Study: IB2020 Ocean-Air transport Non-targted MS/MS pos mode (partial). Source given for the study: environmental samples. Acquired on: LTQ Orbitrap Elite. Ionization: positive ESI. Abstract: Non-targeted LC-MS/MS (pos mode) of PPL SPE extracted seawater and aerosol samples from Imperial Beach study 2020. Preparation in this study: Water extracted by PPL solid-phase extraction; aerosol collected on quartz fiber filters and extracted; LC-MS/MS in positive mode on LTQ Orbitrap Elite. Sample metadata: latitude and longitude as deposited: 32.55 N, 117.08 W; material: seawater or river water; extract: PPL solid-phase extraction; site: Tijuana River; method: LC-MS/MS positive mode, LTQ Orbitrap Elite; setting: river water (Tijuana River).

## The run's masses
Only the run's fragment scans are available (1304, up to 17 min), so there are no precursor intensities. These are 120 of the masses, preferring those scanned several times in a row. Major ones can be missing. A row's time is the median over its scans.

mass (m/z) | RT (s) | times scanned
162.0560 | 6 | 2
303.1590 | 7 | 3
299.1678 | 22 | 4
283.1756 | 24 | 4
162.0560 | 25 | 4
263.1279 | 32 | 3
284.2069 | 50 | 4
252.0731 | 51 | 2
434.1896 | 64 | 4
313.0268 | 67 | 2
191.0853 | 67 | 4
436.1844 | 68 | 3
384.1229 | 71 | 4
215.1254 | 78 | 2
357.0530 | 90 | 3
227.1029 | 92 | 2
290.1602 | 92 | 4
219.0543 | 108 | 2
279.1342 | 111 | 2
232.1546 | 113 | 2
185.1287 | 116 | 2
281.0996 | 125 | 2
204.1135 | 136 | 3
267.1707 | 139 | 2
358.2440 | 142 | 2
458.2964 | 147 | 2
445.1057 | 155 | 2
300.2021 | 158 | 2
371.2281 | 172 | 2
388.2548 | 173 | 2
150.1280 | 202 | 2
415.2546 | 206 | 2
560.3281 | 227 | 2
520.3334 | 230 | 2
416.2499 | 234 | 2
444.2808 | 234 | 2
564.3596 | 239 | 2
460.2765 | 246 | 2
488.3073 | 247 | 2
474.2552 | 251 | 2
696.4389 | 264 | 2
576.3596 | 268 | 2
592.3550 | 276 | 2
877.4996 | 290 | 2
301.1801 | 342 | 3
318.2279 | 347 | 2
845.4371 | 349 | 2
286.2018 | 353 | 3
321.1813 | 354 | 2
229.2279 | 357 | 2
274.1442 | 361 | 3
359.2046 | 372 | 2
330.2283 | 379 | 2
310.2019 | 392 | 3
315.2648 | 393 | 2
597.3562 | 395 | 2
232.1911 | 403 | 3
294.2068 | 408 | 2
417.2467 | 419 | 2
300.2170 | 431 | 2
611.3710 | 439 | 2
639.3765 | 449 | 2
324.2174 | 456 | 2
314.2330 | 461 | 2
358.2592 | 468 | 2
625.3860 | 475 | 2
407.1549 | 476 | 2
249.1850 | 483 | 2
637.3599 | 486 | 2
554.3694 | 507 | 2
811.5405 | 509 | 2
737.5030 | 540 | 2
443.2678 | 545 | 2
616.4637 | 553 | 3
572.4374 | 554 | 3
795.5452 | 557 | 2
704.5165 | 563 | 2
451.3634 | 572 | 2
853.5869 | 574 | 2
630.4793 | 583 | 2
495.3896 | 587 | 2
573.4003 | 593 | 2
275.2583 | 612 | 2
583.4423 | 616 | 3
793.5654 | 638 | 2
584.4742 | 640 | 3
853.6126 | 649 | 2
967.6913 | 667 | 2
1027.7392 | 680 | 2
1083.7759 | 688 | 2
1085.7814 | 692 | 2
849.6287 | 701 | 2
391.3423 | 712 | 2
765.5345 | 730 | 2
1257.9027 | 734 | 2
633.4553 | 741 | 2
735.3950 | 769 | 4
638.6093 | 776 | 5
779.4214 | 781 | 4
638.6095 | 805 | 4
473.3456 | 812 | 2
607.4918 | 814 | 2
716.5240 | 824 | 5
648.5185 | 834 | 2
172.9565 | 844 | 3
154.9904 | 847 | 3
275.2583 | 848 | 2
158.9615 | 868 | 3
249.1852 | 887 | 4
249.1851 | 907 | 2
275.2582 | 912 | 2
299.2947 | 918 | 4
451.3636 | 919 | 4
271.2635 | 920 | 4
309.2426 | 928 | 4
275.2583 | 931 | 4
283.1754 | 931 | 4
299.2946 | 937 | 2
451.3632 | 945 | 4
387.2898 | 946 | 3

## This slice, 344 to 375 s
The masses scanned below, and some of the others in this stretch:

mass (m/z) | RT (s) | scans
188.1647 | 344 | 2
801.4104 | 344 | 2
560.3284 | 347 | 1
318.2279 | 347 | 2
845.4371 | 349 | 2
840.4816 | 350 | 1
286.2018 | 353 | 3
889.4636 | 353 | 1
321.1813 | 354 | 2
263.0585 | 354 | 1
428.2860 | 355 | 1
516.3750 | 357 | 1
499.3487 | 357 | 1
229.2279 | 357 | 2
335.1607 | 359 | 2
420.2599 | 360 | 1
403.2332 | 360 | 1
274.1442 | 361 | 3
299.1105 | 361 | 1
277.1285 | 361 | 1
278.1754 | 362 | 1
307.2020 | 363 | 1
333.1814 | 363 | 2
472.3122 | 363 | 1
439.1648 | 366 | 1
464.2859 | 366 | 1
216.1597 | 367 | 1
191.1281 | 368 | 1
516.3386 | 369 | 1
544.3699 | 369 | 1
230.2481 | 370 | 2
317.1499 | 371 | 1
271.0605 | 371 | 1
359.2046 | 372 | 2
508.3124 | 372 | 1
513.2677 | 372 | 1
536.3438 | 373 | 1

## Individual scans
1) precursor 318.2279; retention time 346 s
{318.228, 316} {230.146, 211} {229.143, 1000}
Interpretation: Best ion formula, uncertain: C16H32NO5+. Another ion of the same compound would help confirm this. (p = 0.69).
Assigned peaks:
229.143 C12H21O4+ (C4H11NO lost)
318.228 precursor

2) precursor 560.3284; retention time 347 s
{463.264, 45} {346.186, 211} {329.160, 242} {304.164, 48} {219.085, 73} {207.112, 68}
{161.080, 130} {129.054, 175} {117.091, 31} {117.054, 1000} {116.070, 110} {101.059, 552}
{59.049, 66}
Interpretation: C24H50NO13+; most likely C24H46O13 as [M+NH4]+. No structure assigned. This scan alone may not settle the call. (p = 0.92).
Ranked candidates for C24H46O13 [M+NH4]+:
0.09 CCOC(=O)CCOCCOCCOCCOCCOCCOCCOCCOCCOCC(=O)OC
0.04 COC(=O)CCCOCCOCCOCCOCCOCCOCCOCCOCCOCC(=O)OC (in silico)
0.03 COC(=O)COCCOCCOCCOCCOCCOCCOCCOCCOCCOCC(C)=O (in silico)
0.84 none of these
Assigned peaks:
59.049 C3H7O+
101.059 C5H9O2+
117.054 C5H9O3+
129.054 C6H9O3+
161.080 C7H13O4+
219.085 C9H15O6+

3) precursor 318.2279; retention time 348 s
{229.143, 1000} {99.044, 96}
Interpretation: Composition C16H32NO5+; not identified further. Another ion of the same compound would help confirm this. (p = 0.93).
Assigned peaks:
99.044 C5H7O2+
229.143 C12H21O4+ (C4H11NO lost)

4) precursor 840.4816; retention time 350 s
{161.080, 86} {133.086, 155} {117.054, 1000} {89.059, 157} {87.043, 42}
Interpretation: Small ions: 161.080 C7H13O4+, 133.086 C6H13O3+, 117.054 C5H9O3+, 89.059 C4H9O2+. Possible markers: 133.086 (polyethylene glycol unit), 89.059 (polyethylene glycol unit).

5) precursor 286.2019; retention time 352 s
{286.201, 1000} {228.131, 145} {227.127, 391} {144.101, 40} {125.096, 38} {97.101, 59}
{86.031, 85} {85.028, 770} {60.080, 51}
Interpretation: CAR 8:1, C15H27NO4, [M+H]+; acylcarnitine by its class-specific fragments.
Assigned peaks:
60.080 C3H10N+
85.028 C4H5O2+
97.101 C7H13+ (C8H15NO4 lost)
125.096 C8H13O+ (C7H15NO3 lost)
144.101 C7H14NO2+ (C8H14O2 lost)
227.127 C12H19O4+ (C3H9N lost)
286.201 precursor

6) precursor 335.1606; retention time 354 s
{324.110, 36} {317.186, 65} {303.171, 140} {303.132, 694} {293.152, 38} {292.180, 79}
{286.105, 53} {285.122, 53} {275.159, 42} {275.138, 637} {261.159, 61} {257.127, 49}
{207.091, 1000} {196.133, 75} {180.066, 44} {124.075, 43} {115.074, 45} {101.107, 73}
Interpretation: C17H23N2O5+; most likely C17H22N2O5 as [M+H]+. No structure assigned. (p = 0.82).
Assigned peaks:
101.107 C5H13N2+
115.074 C6H11O2+
124.075 C7H10NO+
180.066 C9H10NO3+ (C8H13NO2 lost)
196.133 C11H18NO2+ (C6H5NO3 lost)
207.091 C14H11N2+
257.127 C15H17N2O2+ (C2H6O3 lost)
261.159 C15H21N2O2+ (C2H2O3 lost)
275.138 C15H19N2O3+ (C2H4O2 lost)
285.122 C16H17N2O3+
303.132 C16H19N2O4+ (CH4O lost)

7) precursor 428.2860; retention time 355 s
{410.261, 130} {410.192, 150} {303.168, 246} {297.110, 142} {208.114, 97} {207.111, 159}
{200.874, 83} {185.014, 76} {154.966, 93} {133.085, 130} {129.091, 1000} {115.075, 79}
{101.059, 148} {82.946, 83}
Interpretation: C19H42NO9+; most likely C19H38O9 as [M+NH4]+. No structure assigned. This scan alone may not settle the call. (p = 0.93).
Ranked candidates for C19H38O9 [M+NH4]+:
0.12 CCCCC(=O)OCCOCCOCCOCCOCCOCCOCCO
0.88 none of these
Assigned peaks:
101.059 C5H9O2+
115.075 C6H11O2+
129.091 C7H13O2+
133.085 C6H13O3+

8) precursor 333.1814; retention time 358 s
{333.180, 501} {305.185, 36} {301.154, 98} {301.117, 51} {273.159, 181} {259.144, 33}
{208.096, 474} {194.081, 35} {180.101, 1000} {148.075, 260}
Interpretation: C18H25N2O4+; most likely C18H24N2O4 as [M+H]+. No structure assigned. (p = 0.95).
Assigned peaks:
148.075 C9H10NO+ (C9H15NO3 lost)
180.101 C10H14NO2+ (C8H11NO2 lost)
208.096 C11H14NO3+ (C7H11NO lost)
273.159 C16H21N2O2+ (C2H4O2 lost)
301.154 C17H21N2O3+ (CH4O lost)
333.180 precursor

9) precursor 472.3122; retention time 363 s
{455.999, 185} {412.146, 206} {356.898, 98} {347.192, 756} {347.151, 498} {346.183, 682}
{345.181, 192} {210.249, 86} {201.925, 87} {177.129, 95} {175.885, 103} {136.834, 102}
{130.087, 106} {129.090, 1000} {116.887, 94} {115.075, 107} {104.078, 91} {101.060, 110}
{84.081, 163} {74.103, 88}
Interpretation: Composition C21H46NO10+; not identified further. This scan alone may not settle the call.

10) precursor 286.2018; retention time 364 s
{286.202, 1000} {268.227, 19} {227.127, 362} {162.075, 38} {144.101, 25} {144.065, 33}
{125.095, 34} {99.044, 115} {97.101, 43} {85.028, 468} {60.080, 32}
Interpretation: Level 3: CAR 8:1 | C15H27NO4 | [M+H]+. Double-bond position and branching are not determined.
Assigned peaks:
60.080 C3H10N+
85.028 C4H5O2+
97.101 C7H13+ (C8H15NO4 lost)
99.044 C5H7O2+ (C10H21NO2 lost)
125.095 C8H13O+ (C7H15NO3 lost)
144.065 C6H10NO3+ (C9H18O lost)
144.101 C7H14NO2+ (C8H14O2 lost)
162.075 C6H12NO4+ (C9H16 lost)
227.127 C12H19O4+ (C3H9N lost)
286.202 precursor

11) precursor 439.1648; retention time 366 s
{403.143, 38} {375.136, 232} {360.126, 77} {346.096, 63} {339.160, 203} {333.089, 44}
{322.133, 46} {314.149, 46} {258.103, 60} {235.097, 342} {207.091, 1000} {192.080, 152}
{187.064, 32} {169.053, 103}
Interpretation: C22H24ClN6O2+; most likely C22H23ClN6O2 as [M+H]+. No structure assigned. (p = 0.99). Class: Azoles.
Ranked candidates for C22H23ClN6O2 [M+H]+:
0.16 CCCC(O)c1nc(Cl)c(CO)n1Cc1ccc(-c2ccccc2-c2nn[nH]n2)cc1
0.14 CC(O)CCc1nc(Cl)c(CO)n1Cc1ccc(-c2ccccc2-c2nn[nH]n2)cc1
0.70 none of these
Assigned peaks:
169.053 C8H10ClN2+
192.080 C14H10N+
207.091 C14H11N2+
235.097 C14H11N4+
258.103 C16H17ClN+ (C6H7N5O2 lost)
333.089 C19H14ClN4+ (C3H10N2O2 lost)

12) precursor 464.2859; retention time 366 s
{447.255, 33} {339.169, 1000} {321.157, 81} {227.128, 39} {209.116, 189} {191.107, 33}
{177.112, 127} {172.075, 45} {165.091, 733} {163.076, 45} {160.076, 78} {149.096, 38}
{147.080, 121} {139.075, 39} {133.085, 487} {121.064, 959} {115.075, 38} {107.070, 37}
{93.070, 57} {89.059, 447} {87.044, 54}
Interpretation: Composition C22H42NO9+; not identified further. (p = 0.97). Class: Phenol ethers. This scan alone may not settle the call.
Assigned peaks:
87.044 C4H7O2+
89.059 C4H9O2+
93.070 C7H9+
121.064 C8H9O+
133.085 C6H13O3+
147.080 C10H11O+
160.076 C10H10NO+
163.076 C10H11O2+
165.091 C10H13O2+
172.075 C11H10NO+
177.112 C8H17O4+
209.116 C12H17O3+

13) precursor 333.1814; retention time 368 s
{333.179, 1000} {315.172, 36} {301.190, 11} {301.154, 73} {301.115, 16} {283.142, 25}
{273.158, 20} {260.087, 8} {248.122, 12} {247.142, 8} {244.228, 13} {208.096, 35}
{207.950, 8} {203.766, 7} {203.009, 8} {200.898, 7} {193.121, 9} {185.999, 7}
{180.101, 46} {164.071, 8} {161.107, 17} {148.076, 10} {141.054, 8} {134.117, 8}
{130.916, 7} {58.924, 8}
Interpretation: Composition C18H25N2O4+; not identified further. (p = 0.99).
Assigned peaks:
134.117 C6H16NO2+ (C12H9NO2 lost)
141.054 C7H9O3+ (C11H16N2O lost)
148.076 C9H10NO+ (C9H15NO3 lost)
161.107 C10H13N2+ (C8H12O4 lost)
164.071 C9H10NO2+ (C9H15NO2 lost)
180.101 C10H14NO2+ (C8H11NO2 lost)
193.121 C12H17O2+ (C6H8N2O2 lost)
208.096 C11H14NO3+ (C7H11NO lost)
273.158 C16H21N2O2+ (C2H4O2 lost)
283.142 C17H19N2O2+
301.154 C17H21N2O3+ (CH4O lost)
333.179 precursor

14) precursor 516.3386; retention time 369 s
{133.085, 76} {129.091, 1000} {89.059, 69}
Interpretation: C23H50NO11+; most likely C23H46O11 as [M+NH4]+. No structure assigned. (p = 0.97).
Assigned peaks:
89.059 C4H9O2+
129.091 C7H13O2+
133.085 C6H13O3+

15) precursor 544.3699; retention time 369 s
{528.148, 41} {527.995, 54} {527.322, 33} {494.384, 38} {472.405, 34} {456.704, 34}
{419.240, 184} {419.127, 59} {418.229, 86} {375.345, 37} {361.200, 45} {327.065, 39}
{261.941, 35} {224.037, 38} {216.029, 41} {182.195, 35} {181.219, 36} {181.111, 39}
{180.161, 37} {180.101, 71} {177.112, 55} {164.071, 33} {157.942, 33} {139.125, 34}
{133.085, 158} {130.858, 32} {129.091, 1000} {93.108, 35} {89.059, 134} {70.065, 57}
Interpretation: Best ion formula, uncertain: C25H54NO11+. (p = 0.57).
Assigned peaks:
70.065 C4H8N+
89.059 C4H9O2+
129.091 C7H13O2+
133.085 C6H13O3+
177.112 C8H17O4+
180.101 C10H14NO2+

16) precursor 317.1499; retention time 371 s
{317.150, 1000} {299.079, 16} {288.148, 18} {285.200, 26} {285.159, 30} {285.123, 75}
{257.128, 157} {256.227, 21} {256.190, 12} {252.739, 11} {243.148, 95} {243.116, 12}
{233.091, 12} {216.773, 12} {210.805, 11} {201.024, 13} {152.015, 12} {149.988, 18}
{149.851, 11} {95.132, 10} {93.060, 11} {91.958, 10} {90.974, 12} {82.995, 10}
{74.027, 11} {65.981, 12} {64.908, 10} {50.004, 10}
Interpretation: C17H21N2O4+; most likely C17H20N2O4 as [M+H]+. No structure assigned.

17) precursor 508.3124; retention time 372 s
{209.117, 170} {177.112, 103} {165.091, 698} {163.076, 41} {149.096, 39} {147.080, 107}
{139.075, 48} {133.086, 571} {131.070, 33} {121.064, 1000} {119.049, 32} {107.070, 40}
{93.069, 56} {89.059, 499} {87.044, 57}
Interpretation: [M+NH4]+ of C24H42O10, probably OCCOCCOCCOCCOCCOCCOCCOCCOCCOc1ccccc1. (p = 0.76). Class: Phenol ethers.
Ranked candidates for C24H42O10 [M+NH4]+:
0.76 OCCOCCOCCOCCOCCOCCOCCOCCOCCOc1ccccc1
0.24 none of these
Assigned peaks:
87.044 C4H7O2+
89.059 C4H9O2+ from *CCOCCO
93.069 C7H9+
107.070 C4H11O3+ from *OCCOCCO
121.064 C8H9O+ from *CCOc1ccccc1
133.086 C6H13O3+ from *CCOCCOCCO
139.075 C8H11O2+ from *OCCOc1ccccc1
147.080 C10H11O+
165.091 C10H13O2+ from *CCOCCOc1ccccc1
177.112 C8H17O4+ from *CCOCCOCCOCCO
209.117 C12H17O3+ from *CCOCCOCCOc1ccccc1

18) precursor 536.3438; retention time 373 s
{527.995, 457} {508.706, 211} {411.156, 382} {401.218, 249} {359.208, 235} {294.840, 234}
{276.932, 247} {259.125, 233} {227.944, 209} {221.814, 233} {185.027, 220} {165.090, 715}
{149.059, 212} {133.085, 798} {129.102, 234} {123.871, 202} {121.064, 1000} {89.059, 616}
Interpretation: Small ions: 165.090 C10H13O2+, 133.085 C6H13O3+, 129.102 C6H13N2O+, 121.064 C8H9O+, 89.059 C4H9O2+. Possible markers: 133.085 (polyethylene glycol unit), 89.059 (polyethylene glycol unit).

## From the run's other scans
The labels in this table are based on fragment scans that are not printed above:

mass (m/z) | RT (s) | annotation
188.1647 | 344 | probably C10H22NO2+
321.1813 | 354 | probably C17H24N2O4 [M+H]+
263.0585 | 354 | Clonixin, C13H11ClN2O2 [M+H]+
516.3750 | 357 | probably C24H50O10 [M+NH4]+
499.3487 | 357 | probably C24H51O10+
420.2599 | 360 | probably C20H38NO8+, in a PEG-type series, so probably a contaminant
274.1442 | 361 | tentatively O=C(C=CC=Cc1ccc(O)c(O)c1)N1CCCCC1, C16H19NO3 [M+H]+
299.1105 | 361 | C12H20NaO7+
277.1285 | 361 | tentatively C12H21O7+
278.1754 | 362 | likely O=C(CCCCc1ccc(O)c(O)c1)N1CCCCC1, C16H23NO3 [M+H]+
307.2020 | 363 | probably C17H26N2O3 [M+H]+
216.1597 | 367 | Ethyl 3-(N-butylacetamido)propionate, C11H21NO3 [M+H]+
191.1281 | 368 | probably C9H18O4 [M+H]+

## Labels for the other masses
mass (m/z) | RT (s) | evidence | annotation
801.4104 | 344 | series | probably an ethoxylated polymer, in a series 44.026 Da apart in neutral mass
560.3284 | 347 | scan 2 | probably C24H46O13 [M+NH4]+
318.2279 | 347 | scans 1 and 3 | tentatively C16H32NO5+
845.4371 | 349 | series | probably an ethoxylated polymer, in a series 44.026 Da apart in neutral mass
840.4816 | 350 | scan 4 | no label
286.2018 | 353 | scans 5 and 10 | CAR 8:1, C15H27NO4 [M+H]+
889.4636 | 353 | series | probably an ethoxylated polymer, in a series 44.026 Da apart in neutral mass
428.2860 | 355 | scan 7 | probably C19H38O9 [M+NH4]+, in a PEG-type series, so probably a contaminant
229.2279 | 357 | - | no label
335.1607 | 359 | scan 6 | probably C17H22N2O5 [M+H]+
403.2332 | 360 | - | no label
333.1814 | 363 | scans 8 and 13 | probably C18H24N2O4 [M+H]+
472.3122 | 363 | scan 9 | probably C21H46NO10+, in a PEG-type series, so probably a contaminant
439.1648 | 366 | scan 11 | probably C22H23ClN6O2 [M+H]+
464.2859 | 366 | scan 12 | probably C22H42NO9+, in a PEG-type series, so probably a contaminant
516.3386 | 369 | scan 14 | probably C23H46O11 [M+NH4]+, in a PEG-type series, so probably a contaminant
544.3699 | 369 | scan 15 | tentatively C25H54NO11+
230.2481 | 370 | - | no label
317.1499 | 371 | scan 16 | probably C17H20N2O4 [M+H]+
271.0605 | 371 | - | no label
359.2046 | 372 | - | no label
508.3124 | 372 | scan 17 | likely OCCOCCOCCOCCOCCOCCOCCOCCOCCOc1ccccc1, C24H42O10 [M+NH4]+, usually a lab contaminant
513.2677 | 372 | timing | probably [M+Na]+ of the molecule that gives 508.3124 (likely OCCOCCOCCOCCOCCOCCOCCOCCOCCOc1ccccc1), usually a lab contaminant
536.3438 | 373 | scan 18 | no label

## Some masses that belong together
- At 372 s, 2 masses probably come from one molecule, likely OCCOCCOCCOCCOCCOCCOCCOCCOCCOc1ccccc1 (C24H42O10), usually a lab contaminant: 508.3124 [M+NH4]+ and 513.2677 [M+Na]+.